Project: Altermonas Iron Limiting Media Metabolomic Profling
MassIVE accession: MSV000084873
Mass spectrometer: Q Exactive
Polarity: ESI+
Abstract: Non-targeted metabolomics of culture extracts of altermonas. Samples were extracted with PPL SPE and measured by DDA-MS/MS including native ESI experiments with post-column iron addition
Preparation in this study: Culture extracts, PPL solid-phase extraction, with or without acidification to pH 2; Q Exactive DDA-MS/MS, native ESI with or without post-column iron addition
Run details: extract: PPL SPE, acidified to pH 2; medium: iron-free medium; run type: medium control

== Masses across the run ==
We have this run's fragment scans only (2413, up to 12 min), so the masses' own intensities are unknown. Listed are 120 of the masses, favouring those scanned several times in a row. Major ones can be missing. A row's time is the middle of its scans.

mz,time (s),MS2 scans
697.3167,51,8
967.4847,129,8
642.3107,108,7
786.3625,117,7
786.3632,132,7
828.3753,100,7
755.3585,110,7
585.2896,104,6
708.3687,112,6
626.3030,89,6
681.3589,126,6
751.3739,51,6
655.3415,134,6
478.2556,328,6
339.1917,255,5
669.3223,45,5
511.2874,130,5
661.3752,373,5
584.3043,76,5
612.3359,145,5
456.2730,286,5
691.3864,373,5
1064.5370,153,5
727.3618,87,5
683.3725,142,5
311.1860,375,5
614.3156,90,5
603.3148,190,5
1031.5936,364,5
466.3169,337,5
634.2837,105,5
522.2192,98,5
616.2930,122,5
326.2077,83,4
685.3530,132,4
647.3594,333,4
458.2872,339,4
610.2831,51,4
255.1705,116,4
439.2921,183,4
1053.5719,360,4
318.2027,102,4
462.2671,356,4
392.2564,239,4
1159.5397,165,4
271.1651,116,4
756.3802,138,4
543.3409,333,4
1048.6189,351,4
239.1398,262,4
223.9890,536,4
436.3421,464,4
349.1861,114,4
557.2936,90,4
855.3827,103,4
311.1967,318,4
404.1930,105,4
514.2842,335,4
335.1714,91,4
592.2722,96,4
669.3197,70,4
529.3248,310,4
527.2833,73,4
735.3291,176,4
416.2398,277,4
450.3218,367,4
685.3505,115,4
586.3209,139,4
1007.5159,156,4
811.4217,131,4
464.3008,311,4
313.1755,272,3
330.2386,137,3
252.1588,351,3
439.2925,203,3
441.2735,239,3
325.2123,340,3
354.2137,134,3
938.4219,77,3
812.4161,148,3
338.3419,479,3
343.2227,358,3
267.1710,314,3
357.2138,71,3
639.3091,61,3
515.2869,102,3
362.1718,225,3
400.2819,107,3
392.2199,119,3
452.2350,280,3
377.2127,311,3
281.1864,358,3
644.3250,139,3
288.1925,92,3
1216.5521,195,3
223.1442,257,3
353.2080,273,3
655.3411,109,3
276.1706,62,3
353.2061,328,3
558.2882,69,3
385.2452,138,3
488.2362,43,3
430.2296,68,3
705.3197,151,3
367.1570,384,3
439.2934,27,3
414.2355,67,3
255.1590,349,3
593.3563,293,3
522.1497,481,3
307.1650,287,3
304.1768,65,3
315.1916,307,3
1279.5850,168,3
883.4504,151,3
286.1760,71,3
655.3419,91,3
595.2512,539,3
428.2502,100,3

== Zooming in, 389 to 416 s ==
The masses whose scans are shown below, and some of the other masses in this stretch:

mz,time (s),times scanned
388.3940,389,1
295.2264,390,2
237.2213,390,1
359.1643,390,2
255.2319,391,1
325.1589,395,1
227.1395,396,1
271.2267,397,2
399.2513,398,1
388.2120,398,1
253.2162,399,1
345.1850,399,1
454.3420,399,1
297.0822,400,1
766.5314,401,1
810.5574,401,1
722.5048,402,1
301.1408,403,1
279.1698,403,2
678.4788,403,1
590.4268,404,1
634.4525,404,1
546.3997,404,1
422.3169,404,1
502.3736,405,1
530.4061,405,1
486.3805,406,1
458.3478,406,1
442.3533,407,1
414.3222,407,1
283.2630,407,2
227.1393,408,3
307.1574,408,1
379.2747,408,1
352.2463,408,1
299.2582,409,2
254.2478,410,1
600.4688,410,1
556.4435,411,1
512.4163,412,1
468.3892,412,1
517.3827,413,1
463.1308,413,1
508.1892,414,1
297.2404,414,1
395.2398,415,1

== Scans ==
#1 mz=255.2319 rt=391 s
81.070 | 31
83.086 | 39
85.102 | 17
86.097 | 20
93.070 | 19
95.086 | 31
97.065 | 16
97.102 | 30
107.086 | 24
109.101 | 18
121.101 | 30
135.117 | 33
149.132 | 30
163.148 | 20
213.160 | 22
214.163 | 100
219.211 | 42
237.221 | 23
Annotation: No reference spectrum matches. No confident formula. Mass differences fit H2O to 237.221, 2 H2O to 219.211. Low-mass fragments fit 109.101 C8H13+, 97.102 C7H13+, 97.065 C6H9O+, 95.086 C7H11+, 85.102 C6H13+, 83.086 C6H11+, 81.070 C6H9+.

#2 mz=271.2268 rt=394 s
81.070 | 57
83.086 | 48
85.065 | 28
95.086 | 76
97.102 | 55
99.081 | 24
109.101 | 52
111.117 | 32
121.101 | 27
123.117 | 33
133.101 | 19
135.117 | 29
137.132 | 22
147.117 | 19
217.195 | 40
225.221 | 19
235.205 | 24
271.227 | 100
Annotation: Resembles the [M+H]+ spectrum of 12-Hydroxy lauric acid (O=C(O)CCCCCCCCCCCO, m/z 217.1798); the precursor differs by +C4H6. So [M+H]+ of C16H30O3. The link is tentative.
Peaks: 81.070: C6H9+ | 83.086: C6H11+ | 85.065: C5H9O+ | 95.086: C7H11+ | 97.102: C7H13+ | 99.081: C6H11O+ | 109.101: C8H13+ | 111.117: C8H15+ | 121.101: C9H13+ | 123.117: C9H15+ | 133.101: C10H13+ | 135.117: C10H15+ | 137.132: C10H17+ | 147.117: C11H15+ | 217.195: C16H25+ | 235.205: C16H27O+ | 271.227: C16H31O3+ (precursor)

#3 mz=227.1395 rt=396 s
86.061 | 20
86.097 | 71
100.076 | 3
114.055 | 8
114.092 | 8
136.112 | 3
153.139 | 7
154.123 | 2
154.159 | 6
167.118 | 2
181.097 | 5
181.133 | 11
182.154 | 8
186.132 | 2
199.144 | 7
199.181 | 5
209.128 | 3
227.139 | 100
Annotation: C11H19N2O3+; most likely C11H18N2O3 as [M+H]+. No structure assigned. Likely class: Carboxylic acids and derivatives.
Peaks: 86.061: C4H8NO+ | 86.097: C5H12N+ | 100.076: C5H10NO+ | 114.055: C5H8NO2+ | 114.092: C6H12NO+ | 153.139: C9H17N2+ | 181.097: C9H13N2O2+ | 181.133: C10H17N2O+ | 199.144: C10H19N2O2+ | 209.128: C11H17N2O2+ | 227.139: C11H19N2O3+ (precursor)
Possible structures for C11H18N2O3 [M+H]+ (probability): cyclo(L-Leu-L-4-Hyp), CC(C)CC1NC(=O)C2CC(O)CN2C1=O, p=0.15 | CC(C)CC1NC(=O)C2C(O)CCN2C1=O, p=0.11 | CCC(C)C1NC(=O)C2CC(O)CN2C1=O, p=0.06 | CCC(C)C1NC(=O)C2C(O)CCN2C1=O, p=0.04 | CC(C)CC1N=C(O)C2CCC(O)N2C1=O, p=0.03 | not listed, p=0.61

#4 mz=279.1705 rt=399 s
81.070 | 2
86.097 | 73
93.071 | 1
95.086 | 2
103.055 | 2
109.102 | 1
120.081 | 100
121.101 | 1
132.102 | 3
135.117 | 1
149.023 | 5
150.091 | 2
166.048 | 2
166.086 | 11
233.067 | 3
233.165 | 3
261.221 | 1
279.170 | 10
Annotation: Likely H-Leu-Phe-OH, CC(C)CC(N)C(=O)NC(Cc1ccccc1)C(=O)O or a close isomer (C15H22N2O3, [M+H]+). Likely class: Carboxylic acids and derivatives.
Peaks: 86.097: C5H12N+ | 120.081: C8H10N+ | 149.023: C8H5O3+ | 166.086: C9H12NO2+ | 279.170: C15H23N2O3+ (precursor)
Possible structures for C15H22N2O3 [M+H]+ (probability): H-Leu-Phe-OH, CC(C)CC(N)C(=O)NC(Cc1ccccc1)C(=O)O, p=0.31 | H-Ile-Phe, CCC(C)C(N)C(=O)NC(Cc1ccccc1)C(=O)O, p=0.06 | not listed, p=0.63

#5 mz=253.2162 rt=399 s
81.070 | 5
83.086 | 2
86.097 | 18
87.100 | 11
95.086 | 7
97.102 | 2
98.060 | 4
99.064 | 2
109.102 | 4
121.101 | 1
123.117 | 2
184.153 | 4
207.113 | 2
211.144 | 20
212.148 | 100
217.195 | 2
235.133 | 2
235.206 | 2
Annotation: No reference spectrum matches. No confident formula. Low-mass fragments fit 95.086 C7H11+, 81.070 C6H9+.

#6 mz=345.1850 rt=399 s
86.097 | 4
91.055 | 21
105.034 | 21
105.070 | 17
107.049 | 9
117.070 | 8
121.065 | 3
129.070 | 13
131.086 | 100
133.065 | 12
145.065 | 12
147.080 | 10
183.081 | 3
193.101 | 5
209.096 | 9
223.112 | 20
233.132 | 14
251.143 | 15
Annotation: Ion formula probably C24H25O2+.
Peaks: 91.055: C7H7+ | 105.034: C7H5O+ | 105.070: C8H9+ | 107.049: C7H7O+ | 117.070: C9H9+ | 129.070: C10H9+ | 131.086: C10H11+ | 133.065: C9H9O+ | 145.065: C10H9O+ | 147.080: C10H11O+ | 193.101: C15H13+ | 209.096: C15H13O+ | 223.112: C16H15O+ | 233.132: C18H17+ | 251.143: C18H19O+

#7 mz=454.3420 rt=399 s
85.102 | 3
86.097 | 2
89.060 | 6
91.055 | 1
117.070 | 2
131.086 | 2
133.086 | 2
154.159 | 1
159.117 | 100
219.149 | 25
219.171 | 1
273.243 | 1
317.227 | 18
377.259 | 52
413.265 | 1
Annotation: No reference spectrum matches. Tentative formulas, best first: C28H44N3O2+ 0.33. Low-mass fragments fit 159.117 C12H15+, 89.060 C4H9O2+.

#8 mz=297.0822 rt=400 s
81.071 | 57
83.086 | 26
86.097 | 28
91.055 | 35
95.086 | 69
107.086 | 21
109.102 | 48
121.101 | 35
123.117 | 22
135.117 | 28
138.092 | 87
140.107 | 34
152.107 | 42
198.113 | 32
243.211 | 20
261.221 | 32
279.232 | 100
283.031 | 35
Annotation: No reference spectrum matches. No confident formula. Low-mass fragments fit 95.086 C7H11+, 91.055 C7H7+, 86.097 C5H12N+, 83.086 C6H11+, 81.071 C6H9+.

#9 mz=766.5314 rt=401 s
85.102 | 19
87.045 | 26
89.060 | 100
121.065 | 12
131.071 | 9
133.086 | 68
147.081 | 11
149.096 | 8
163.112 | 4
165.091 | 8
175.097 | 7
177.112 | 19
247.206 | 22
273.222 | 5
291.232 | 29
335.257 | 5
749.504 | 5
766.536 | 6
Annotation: [M+NH4]+ of C39H72O13; a weak lead is CCCCCCCCCc1ccc(OCCOCCOCCOCCOCCOCCOCCOCCOCCOCCOCCOCCO)cc1 or something close to it.
Peaks: 85.102: C6H13+ | 87.045: C4H7O2+ | 89.060: C4H9O2+ | 121.065: C8H9O+ | 131.071: C6H11O3+ | 133.086: C6H13O3+ | 147.081: C10H11O+ | 149.096: C10H13O+ | 163.112: C11H15O+ | 165.091: C10H13O2+ | 175.097: C8H15O4+ | 177.112: C8H17O4+ | 247.206: C17H27O+ | 273.222: C19H29O+ | 291.232: C19H31O2+ | 335.257: C21H35O3+ | 749.504: C39H73O13+ | 766.536: C39H76NO13+ (precursor)
Possible structures for C39H72O13 [M+NH4]+ (probability): CCCCCCCCCc1ccc(OCCOCCOCCOCCOCCOCCOCCOCCOCCOCCOCCOCCO)cc1, p=0.33 | CCCCCCC(C)(C)c1ccc(OCCOCCOCCOCCOCCOCCOCCOCCOCCOCCOCCOCCO)cc1, p=0.04 | not listed, p=0.63

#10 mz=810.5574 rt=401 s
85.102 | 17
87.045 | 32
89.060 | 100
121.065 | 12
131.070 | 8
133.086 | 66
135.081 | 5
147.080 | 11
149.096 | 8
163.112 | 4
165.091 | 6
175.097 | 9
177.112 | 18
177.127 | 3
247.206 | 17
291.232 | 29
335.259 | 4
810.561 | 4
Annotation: [M+NH4]+ of C41H76O14; a weak lead is CCCCCCCCCc1ccc(OCCOCCOCCOCCOCCOCCOCCOCCOCCOCCOCCOCCOCCO)cc1 or something close to it.
Peaks: 85.102: C6H13+ | 87.045: C4H7O2+ | 89.060: C4H9O2+ | 121.065: C8H9O+ | 131.070: C6H11O3+ | 133.086: C6H13O3+ | 135.081: C9H11O+ | 147.080: C10H11O+ | 149.096: C10H13O+ | 165.091: C10H13O2+ | 175.097: C8H15O4+ | 177.112: C8H17O4+ | 247.206: C17H27O+ | 291.232: C19H31O2+ | 335.259: C21H35O3+ | 810.561: C41H80NO14+ (precursor)
Possible structures for C41H76O14 [M+NH4]+ (probability): CCCCCCCCCc1ccc(OCCOCCOCCOCCOCCOCCOCCOCCOCCOCCOCCOCCOCCO)cc1, p=0.23 | CCCCCCC(C)(C)c1ccc(OCCOCCOCCOCCOCCOCCOCCOCCOCCOCCOCCOCCOCCO)cc1, p=0.05 | CCC(C)CCC(CC)c1ccc(OCCOCCOCCOCCOCCOCCOCCOCCOCCOCCOCCOCCOCCO)cc1, p=0.05 | CCCCCC(C)(CC)c1ccc(OCCOCCOCCOCCOCCOCCOCCOCCOCCOCCOCCOCCOCCO)cc1, p=0.03 | not listed, p=0.64

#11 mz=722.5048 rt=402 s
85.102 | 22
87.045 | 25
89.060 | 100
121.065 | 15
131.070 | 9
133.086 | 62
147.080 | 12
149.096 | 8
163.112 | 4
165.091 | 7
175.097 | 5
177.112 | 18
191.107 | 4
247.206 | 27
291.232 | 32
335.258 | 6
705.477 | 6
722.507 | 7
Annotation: [M+NH4]+ of C37H68O12; a weak lead is CCCCCCCCCc1ccc(OCCOCCOCCOCCOCCOCCOCCOCCOCCOCCOCCO)cc1 or something close to it.
Peaks: 85.102: C6H13+ | 87.045: C4H7O2+ | 89.060: C4H9O2+ | 121.065: C8H9O+ | 131.070: C6H11O3+ | 133.086: C6H13O3+ | 147.080: C10H11O+ | 149.096: C10H13O+ | 165.091: C10H13O2+ | 175.097: C8H15O4+ | 177.112: C8H17O4+ | 247.206: C17H27O+ | 291.232: C19H31O2+ | 335.258: C21H35O3+ | 705.477: C37H69O12+ | 722.507: C37H72NO12+ (precursor)
Possible structures for C37H68O12 [M+NH4]+ (probability): CCCCCCCCCc1ccc(OCCOCCOCCOCCOCCOCCOCCOCCOCCOCCOCCO)cc1, p=0.34 | CCCCCCC(C)(C)c1ccc(OCCOCCOCCOCCOCCOCCOCCOCCOCCOCCOCCO)cc1, p=0.09 | CCC(C)CCC(CC)c1ccc(OCCOCCOCCOCCOCCOCCOCCOCCOCCOCCOCCO)cc1, p=0.04 | not listed, p=0.53

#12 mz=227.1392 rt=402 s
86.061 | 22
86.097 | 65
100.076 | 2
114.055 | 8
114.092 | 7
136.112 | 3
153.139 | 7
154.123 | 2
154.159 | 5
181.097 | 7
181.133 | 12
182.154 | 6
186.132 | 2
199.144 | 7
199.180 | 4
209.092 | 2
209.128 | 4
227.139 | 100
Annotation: C11H19N2O3+; most likely C11H18N2O3 as [M+H]+. No structure assigned. Likely class: Carboxylic acids and derivatives.
Peaks: 86.061: C4H8NO+ | 86.097: C5H12N+ | 114.055: C5H8NO2+ | 114.092: C6H12NO+ | 136.112: C9H14N+ | 153.139: C9H17N2+ | 181.097: C9H13N2O2+ | 181.133: C10H17N2O+ | 199.144: C10H19N2O2+ | 209.128: C11H17N2O2+ | 227.139: C11H19N2O3+ (precursor)
Possible structures for C11H18N2O3 [M+H]+ (probability): cyclo(L-Leu-L-4-Hyp), CC(C)CC1NC(=O)C2CC(O)CN2C1=O, p=0.15 | CC(C)CC1NC(=O)C2C(O)CCN2C1=O, p=0.11 | CCC(C)C1NC(=O)C2CC(O)CN2C1=O, p=0.06 | CCC(C)C1NC(=O)C2C(O)CCN2C1=O, p=0.04 | CC(C)CC1N=C(O)C2CCC(O)N2C1=O, p=0.03 | not listed, p=0.61

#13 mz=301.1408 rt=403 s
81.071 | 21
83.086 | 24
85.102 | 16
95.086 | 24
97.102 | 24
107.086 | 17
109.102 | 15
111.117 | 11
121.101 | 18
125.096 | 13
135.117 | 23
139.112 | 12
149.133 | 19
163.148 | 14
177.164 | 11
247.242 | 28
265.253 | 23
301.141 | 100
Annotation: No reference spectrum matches. No confident formula. Low-mass fragments fit 163.148 C12H19+, 149.133 C11H17+, 135.117 C10H15+, 121.101 C9H13+, 111.117 C8H15+, 109.102 C8H13+, 107.086 C8H11+, 97.102 C7H13+, 95.086 C7H11+, 85.102 C6H13+, 83.086 C6H11+, 81.071 C6H9+.

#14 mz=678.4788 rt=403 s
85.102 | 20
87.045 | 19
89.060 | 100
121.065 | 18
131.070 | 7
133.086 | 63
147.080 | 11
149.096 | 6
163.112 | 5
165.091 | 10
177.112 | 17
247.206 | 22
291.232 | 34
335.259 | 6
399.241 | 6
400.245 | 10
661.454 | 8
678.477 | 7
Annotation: [M+NH4]+ of C35H64O11; a weak lead is CCCCCCCCCc1ccc(OCCOCCOCCOCCOCCOCCOCCOCCOCCOCCO)cc1 or something close to it.
Peaks: 85.102: C6H13+ | 87.045: C4H7O2+ | 89.060: C4H9O2+ | 121.065: C8H9O+ | 131.070: C6H11O3+ | 133.086: C6H13O3+ | 147.080: C10H11O+ | 149.096: C10H13O+ | 163.112: C11H15O+ | 165.091: C10H13O2+ | 177.112: C8H17O4+ | 247.206: C17H27O+ | 291.232: C19H31O2+ | 335.259: C21H35O3+ | 400.245: C21H36O7+• | 661.454: C35H65O11+ | 678.477: C35H68NO11+ (precursor)
Possible structures for C35H64O11 [M+NH4]+ (probability): CCCCCCCCCc1ccc(OCCOCCOCCOCCOCCOCCOCCOCCOCCOCCO)cc1, p=0.18 | CCCCCCC(C)(C)c1ccc(OCCOCCOCCOCCOCCOCCOCCOCCOCCOCCO)cc1, p=0.14 | CC(C)CC(C)CC(C)c1ccc(OCCOCCOCCOCCOCCOCCOCCOCCOCCOCCO)cc1, p=0.06 | not listed, p=0.62

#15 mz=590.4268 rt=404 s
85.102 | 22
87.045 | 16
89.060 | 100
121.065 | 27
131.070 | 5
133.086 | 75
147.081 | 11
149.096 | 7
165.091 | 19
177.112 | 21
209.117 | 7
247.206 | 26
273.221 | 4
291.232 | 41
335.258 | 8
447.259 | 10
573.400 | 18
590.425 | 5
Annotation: [M+NH4]+ of C31H56O9; a weak lead is CCCCCCCCCc1ccc(OCCOCCOCCOCCOCCOCCOCCOCCO)cc1 or something close to it.
Peaks: 85.102: C6H13+ | 87.045: C4H7O2+ | 121.065: C8H9O+ | 131.070: C6H11O3+ | 147.081: C10H11O+ | 149.096: C10H13O+ | 165.091: C10H13O2+ | 209.117: C12H17O3+ | 247.206: C17H27O+ | 273.221: C19H29O+ | 291.232: C19H31O2+ | 447.259: C22H39O9+ | 573.400: C31H57O9+ | 590.425: C31H60NO9+ (precursor)
Possible structures for C31H56O9 [M+NH4]+ (probability): CCCCCCCCCc1ccc(OCCOCCOCCOCCOCCOCCOCCOCCO)cc1, p=0.30 | CCCCCCC(C)(C)c1ccc(OCCOCCOCCOCCOCCOCCOCCOCCO)cc1, p=0.20 | not listed, p=0.50

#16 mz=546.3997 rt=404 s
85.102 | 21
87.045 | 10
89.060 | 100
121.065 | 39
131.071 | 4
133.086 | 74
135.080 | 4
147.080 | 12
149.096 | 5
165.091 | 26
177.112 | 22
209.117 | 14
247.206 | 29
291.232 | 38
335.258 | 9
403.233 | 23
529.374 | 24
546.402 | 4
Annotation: [M+NH4]+ of C29H52O8; a weak lead is CCCCCCCCCc1ccc(OCCOCCOCCOCCOCCOCCOCCO)cc1 or something close to it. Likely class: Benzene and substituted derivatives.
Peaks: 85.102: C6H13+ | 87.045: C4H7O2+ | 121.065: C8H9O+ | 131.071: C6H11O3+ | 135.080: C9H11O+ | 147.080: C10H11O+ | 149.096: C10H13O+ | 165.091: C10H13O2+ | 209.117: C12H17O3+ | 247.206: C17H27O+ | 291.232: C19H31O2+ | 403.233: C20H35O8+ | 529.374: C29H53O8+ | 546.402: C29H56NO8+ (precursor)
Possible structures for C29H52O8 [M+NH4]+ (probability): CCCCCCCCCc1ccc(OCCOCCOCCOCCOCCOCCOCCO)cc1, p=0.22 | CCCCCCC(C)(C)c1ccc(OCCOCCOCCOCCOCCOCCOCCO)cc1, p=0.18 | not listed, p=0.60

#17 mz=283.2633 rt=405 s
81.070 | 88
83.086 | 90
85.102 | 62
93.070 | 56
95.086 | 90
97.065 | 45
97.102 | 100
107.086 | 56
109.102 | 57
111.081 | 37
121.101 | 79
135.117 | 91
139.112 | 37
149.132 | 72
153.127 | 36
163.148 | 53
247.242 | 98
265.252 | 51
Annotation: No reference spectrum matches. No confident formula. Mass differences fit H2O to 265.252, 2 H2O to 247.242. Low-mass fragments fit 111.081 C7H11O+, 109.102 C8H13+, 97.102 C7H13+, 97.065 C6H9O+, 95.086 C7H11+, 85.102 C6H13+, 83.086 C6H11+, 81.070 C6H9+.

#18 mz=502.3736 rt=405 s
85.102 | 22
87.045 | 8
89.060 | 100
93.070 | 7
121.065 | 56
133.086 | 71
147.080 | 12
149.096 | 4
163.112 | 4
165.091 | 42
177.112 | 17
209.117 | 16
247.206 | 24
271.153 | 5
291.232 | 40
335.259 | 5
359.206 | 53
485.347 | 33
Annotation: C27H52NO7+; most likely C27H48O7 as [M+NH4]+. No structure assigned. Likely class: Benzene and substituted derivatives.
Peaks: 85.102: C6H13+ | 87.045: C4H7O2+ | 93.070: C7H9+ | 121.065: C8H9O+ | 147.080: C10H11O+ | 149.096: C10H13O+ | 163.112: C11H15O+ | 165.091: C10H13O2+ | 209.117: C12H17O3+ | 247.206: C17H27O+ | 271.153: C14H23O5+ | 359.206: C18H31O7+ | 485.347: C27H49O7+
Possible structures for C27H48O7 [M+NH4]+ (probability): CCCCCCC(C)(C)c1ccc(OCCOCCOCCOCCOCCOCCO)cc1, p=0.21 | CCCCCCCCCc1ccc(OCCOCCOCCOCCOCCOCCO)cc1, p=0.14 | not listed, p=0.65

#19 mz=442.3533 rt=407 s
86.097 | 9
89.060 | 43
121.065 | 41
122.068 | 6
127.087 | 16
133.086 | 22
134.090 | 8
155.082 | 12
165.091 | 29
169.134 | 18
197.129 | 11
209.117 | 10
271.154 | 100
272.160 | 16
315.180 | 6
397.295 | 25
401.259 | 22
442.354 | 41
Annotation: C25H48NO5+; most likely C25H44O5 as [M+NH4]+. No structure assigned.
Peaks: 121.065: C8H9O+ | 165.091: C10H13O2+ | 209.117: C12H17O3+ | 271.154: C14H23O5+ | 397.295: C23H41O5+ | 442.354: C25H48NO5+ (precursor)

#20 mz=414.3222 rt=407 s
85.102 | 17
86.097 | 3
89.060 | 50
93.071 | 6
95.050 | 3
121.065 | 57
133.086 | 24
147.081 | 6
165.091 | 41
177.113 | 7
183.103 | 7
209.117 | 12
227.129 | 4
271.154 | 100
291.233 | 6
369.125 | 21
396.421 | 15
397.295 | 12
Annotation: C23H44NO5+; most likely C23H40O5 as [M+NH4]+. No structure assigned.
Peaks: 85.102: C6H13+ | 93.071: C7H9+ | 121.065: C8H9O+ | 147.081: C10H11O+ | 165.091: C10H13O2+ | 183.103: C10H15O3+ | 209.117: C12H17O3+ | 271.154: C14H23O5+ | 397.295: C23H41O5+

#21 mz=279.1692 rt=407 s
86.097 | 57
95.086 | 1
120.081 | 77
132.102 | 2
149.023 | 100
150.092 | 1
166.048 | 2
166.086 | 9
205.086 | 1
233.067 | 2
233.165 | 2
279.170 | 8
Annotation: C15H23N2O3+; most likely C15H22N2O3 as [M+H]+. No structure assigned. Likely class: Carboxylic acids and derivatives.
Peaks: 86.097: C5H12N+ | 120.081: C8H10N+ | 149.023: C8H5O3+ | 166.086: C9H12NO2+ | 279.170: C15H23N2O3+ (precursor)
Possible structures for C15H22N2O3 [M+H]+ (probability): H-Leu-Phe-OH, CC(C)CC(N)C(=O)NC(Cc1ccccc1)C(=O)O, p=0.05 | H-Phe-Leu-OH, CC(C)CC(NC(=O)C(N)Cc1ccccc1)C(=O)O, p=0.05 | not listed, p=0.90

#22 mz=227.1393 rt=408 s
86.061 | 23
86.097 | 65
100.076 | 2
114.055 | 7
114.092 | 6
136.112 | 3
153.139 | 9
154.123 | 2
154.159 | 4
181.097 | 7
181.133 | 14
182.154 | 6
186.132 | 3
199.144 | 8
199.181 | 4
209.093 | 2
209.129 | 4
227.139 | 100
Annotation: C11H19N2O3+; most likely C11H18N2O3 as [M+H]+. No structure assigned. Likely class: Carboxylic acids and derivatives.
Peaks: 86.061: C4H8NO+ | 86.097: C5H12N+ | 114.055: C5H8NO2+ | 114.092: C6H12NO+ | 136.112: C9H14N+ | 153.139: C9H17N2+ | 181.097: C9H13N2O2+ | 181.133: C10H17N2O+ | 199.144: C10H19N2O2+ | 209.129: C11H17N2O2+ | 227.139: C11H19N2O3+ (precursor)
Possible structures for C11H18N2O3 [M+H]+ (probability): CC(C)CC1NC(=O)C2C(O)CCN2C1=O, p=0.27 | cyclo(L-Leu-L-4-Hyp), CC(C)CC1NC(=O)C2CC(O)CN2C1=O, p=0.12 | cyclo(2-Hydroxy-Pro-Leu), CC(C)CC1NC(=O)C2(O)CCCN2C1=O, p=0.09 | CCC(C)C1NC(=O)C2C(O)CCN2C1=O, p=0.06 | CC(C)CC1N=C(O)C2CCC(O)N2C1=O, p=0.06 | not listed, p=0.40

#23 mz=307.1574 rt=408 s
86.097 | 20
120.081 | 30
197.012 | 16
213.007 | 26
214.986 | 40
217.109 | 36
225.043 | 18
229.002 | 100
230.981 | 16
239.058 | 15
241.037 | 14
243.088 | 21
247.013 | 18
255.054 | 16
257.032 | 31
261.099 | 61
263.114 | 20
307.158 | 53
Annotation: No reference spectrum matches. No confident formula. Low-mass fragments fit 120.081 C8H10N+, 86.097 C5H12N+.

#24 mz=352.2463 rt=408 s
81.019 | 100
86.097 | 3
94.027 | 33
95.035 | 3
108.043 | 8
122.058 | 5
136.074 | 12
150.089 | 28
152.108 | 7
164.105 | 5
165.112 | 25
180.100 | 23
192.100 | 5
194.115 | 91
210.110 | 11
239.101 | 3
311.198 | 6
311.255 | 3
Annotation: C18H35NNaO4+; most likely C18H35NO4 as [M+Na]+. No structure assigned.
Peaks: 94.027: C3H5NNaO+ | 108.043: C4H7NNaO+ | 122.058: C5H9NNaO+ | 136.074: C6H11NNaO+ | 150.089: C7H13NNaO+ | 164.105: C8H15NNaO+ | 165.112: C7H17O4+ | 180.100: C8H15NNaO2+ | 192.100: C9H15NNaO2+ | 194.115: C9H17NNaO2+ | 210.110: C9H17NNaO3+
Possible structures for C18H35NO4 [M+Na]+ (probability): CCCCCCCCC1OOC(CCCCCCCC(N)=O)O1 (in silico), p=0.19 | not listed, p=0.81

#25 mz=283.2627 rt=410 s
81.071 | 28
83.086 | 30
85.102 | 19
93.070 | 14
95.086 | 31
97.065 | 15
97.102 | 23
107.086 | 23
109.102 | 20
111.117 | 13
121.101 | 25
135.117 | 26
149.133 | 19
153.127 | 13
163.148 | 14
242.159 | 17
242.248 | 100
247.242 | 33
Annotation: The ion is C18H35O2+.
Peaks: 81.071: C6H9+ | 83.086: C6H11+ | 85.102: C6H13+ | 93.070: C7H9+ | 95.086: C7H11+ | 97.065: C6H9O+ | 97.102: C7H13+ | 107.086: C8H11+ | 109.102: C8H13+ | 111.117: C8H15+ | 121.101: C9H13+ | 135.117: C10H15+ | 149.133: C11H17+ | 153.127: C10H17O+ | 247.242: C18H31+

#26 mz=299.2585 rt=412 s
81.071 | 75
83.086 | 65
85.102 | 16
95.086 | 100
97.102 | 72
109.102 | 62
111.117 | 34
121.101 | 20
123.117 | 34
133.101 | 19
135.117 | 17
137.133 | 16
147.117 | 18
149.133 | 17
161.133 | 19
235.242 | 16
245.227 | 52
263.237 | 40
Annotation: The ion is C18H35O3+.
Peaks: 81.071: C6H9+ | 83.086: C6H11+ | 85.102: C6H13+ | 95.086: C7H11+ | 97.102: C7H13+ | 109.102: C8H13+ | 111.117: C8H15+ | 121.101: C9H13+ | 123.117: C9H15+ | 133.101: C10H13+ | 135.117: C10H15+ | 137.133: C10H17+ | 147.117: C11H15+ | 149.133: C11H17+ | 161.133: C12H17+ | 235.242: C17H31+ | 245.227: C18H29+ | 263.237: C18H31O+

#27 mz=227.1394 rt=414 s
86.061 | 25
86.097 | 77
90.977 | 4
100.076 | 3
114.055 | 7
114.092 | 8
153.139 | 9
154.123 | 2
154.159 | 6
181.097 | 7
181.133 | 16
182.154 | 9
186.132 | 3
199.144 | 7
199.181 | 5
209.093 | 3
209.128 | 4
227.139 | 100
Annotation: C11H19N2O3+; most likely C11H18N2O3 as [M+H]+. No structure assigned.
Peaks: 86.061: C4H8NO+ | 86.097: C5H12N+ | 114.055: C5H8NO2+ | 114.092: C6H12NO+ | 153.139: C9H17N2+ | 181.097: C9H13N2O2+ | 181.133: C10H17N2O+ | 199.144: C10H19N2O2+ | 209.128: C11H17N2O2+ | 227.139: C11H19N2O3+ (precursor)
Possible structures for C11H18N2O3 [M+H]+ (probability): cyclo(L-Leu-L-4-Hyp), CC(C)CC1NC(=O)C2CC(O)CN2C1=O, p=0.15 | CC(C)CC1NC(=O)C2C(O)CCN2C1=O, p=0.11 | CCC(C)C1NC(=O)C2CC(O)CN2C1=O, p=0.06 | CCC(C)C1NC(=O)C2C(O)CCN2C1=O, p=0.04 | CC(C)CC1N=C(O)C2CCC(O)N2C1=O, p=0.03 | not listed, p=0.61

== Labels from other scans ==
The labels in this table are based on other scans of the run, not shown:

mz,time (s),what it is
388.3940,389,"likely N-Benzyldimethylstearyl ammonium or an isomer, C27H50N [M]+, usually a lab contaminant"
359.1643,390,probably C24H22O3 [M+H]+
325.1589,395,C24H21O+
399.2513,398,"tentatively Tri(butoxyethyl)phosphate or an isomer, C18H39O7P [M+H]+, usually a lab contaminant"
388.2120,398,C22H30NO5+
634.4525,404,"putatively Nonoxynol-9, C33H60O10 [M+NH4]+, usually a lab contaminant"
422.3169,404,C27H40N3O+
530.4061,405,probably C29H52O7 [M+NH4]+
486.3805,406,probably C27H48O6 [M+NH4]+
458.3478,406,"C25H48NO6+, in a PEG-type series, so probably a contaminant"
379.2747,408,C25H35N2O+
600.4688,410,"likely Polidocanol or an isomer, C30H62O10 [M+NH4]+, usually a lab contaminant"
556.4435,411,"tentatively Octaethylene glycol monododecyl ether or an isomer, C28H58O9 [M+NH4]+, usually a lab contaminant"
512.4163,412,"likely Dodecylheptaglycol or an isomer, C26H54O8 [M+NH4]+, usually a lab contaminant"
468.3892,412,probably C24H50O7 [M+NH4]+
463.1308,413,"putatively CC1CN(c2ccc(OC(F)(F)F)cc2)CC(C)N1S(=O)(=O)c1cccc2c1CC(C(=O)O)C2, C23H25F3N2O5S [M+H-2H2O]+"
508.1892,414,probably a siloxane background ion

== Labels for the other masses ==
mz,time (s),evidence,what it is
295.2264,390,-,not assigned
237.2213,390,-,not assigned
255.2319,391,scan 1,not assigned
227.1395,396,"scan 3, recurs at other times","probably C11H18N2O3 [M+H]+ (perhaps background, or a peak's tail)"
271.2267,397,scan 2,probably C16H30O3 [M+H]+
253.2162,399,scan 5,not assigned
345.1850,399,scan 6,tentatively C24H25O2+
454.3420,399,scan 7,not assigned
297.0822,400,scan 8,not assigned
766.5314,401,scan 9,"tentatively CCCCCCCCCc1ccc(OCCOCCOCCOCCOCCOCCOCCOCCOCCOCCOCCOCCO)cc1 or an isomer, C39H72O13 [M+NH4]+, usually a lab contaminant"
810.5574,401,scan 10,"tentatively CCCCCCCCCc1ccc(OCCOCCOCCOCCOCCOCCOCCOCCOCCOCCOCCOCCOCCO)cc1 or an isomer, C41H76O14 [M+NH4]+, usually a lab contaminant"
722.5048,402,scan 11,"tentatively CCCCCCCCCc1ccc(OCCOCCOCCOCCOCCOCCOCCOCCOCCOCCOCCO)cc1 or an isomer, C37H68O12 [M+NH4]+, usually a lab contaminant"
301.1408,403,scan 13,not assigned
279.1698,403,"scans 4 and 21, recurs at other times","likely H-Leu-Phe-OH or an isomer, C15H22N2O3 [M+H]+ (perhaps background, or a peak's tail)"
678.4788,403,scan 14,"tentatively CCCCCCCCCc1ccc(OCCOCCOCCOCCOCCOCCOCCOCCOCCOCCO)cc1 or an isomer, C35H64O11 [M+NH4]+, usually a lab contaminant"
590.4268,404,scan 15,"tentatively CCCCCCCCCc1ccc(OCCOCCOCCOCCOCCOCCOCCOCCO)cc1 or an isomer, C31H56O9 [M+NH4]+, usually a lab contaminant"
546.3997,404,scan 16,"tentatively CCCCCCCCCc1ccc(OCCOCCOCCOCCOCCOCCOCCO)cc1 or an isomer, C29H52O8 [M+NH4]+, usually a lab contaminant"
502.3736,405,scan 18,"probably C27H48O7 [M+NH4]+, in a PEG-type series, so probably a contaminant"
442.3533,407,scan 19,probably C25H44O5 [M+NH4]+
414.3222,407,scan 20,"probably C23H40O5 [M+NH4]+, in a PEG-type series, so probably a contaminant"
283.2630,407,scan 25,C18H35O2+
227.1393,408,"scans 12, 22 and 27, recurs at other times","probably C11H18N2O3 [M+H]+ (perhaps background, or a peak's tail)"
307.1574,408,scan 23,not assigned
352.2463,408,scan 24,probably C18H35NO4 [M+Na]+
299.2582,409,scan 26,C18H35O3+
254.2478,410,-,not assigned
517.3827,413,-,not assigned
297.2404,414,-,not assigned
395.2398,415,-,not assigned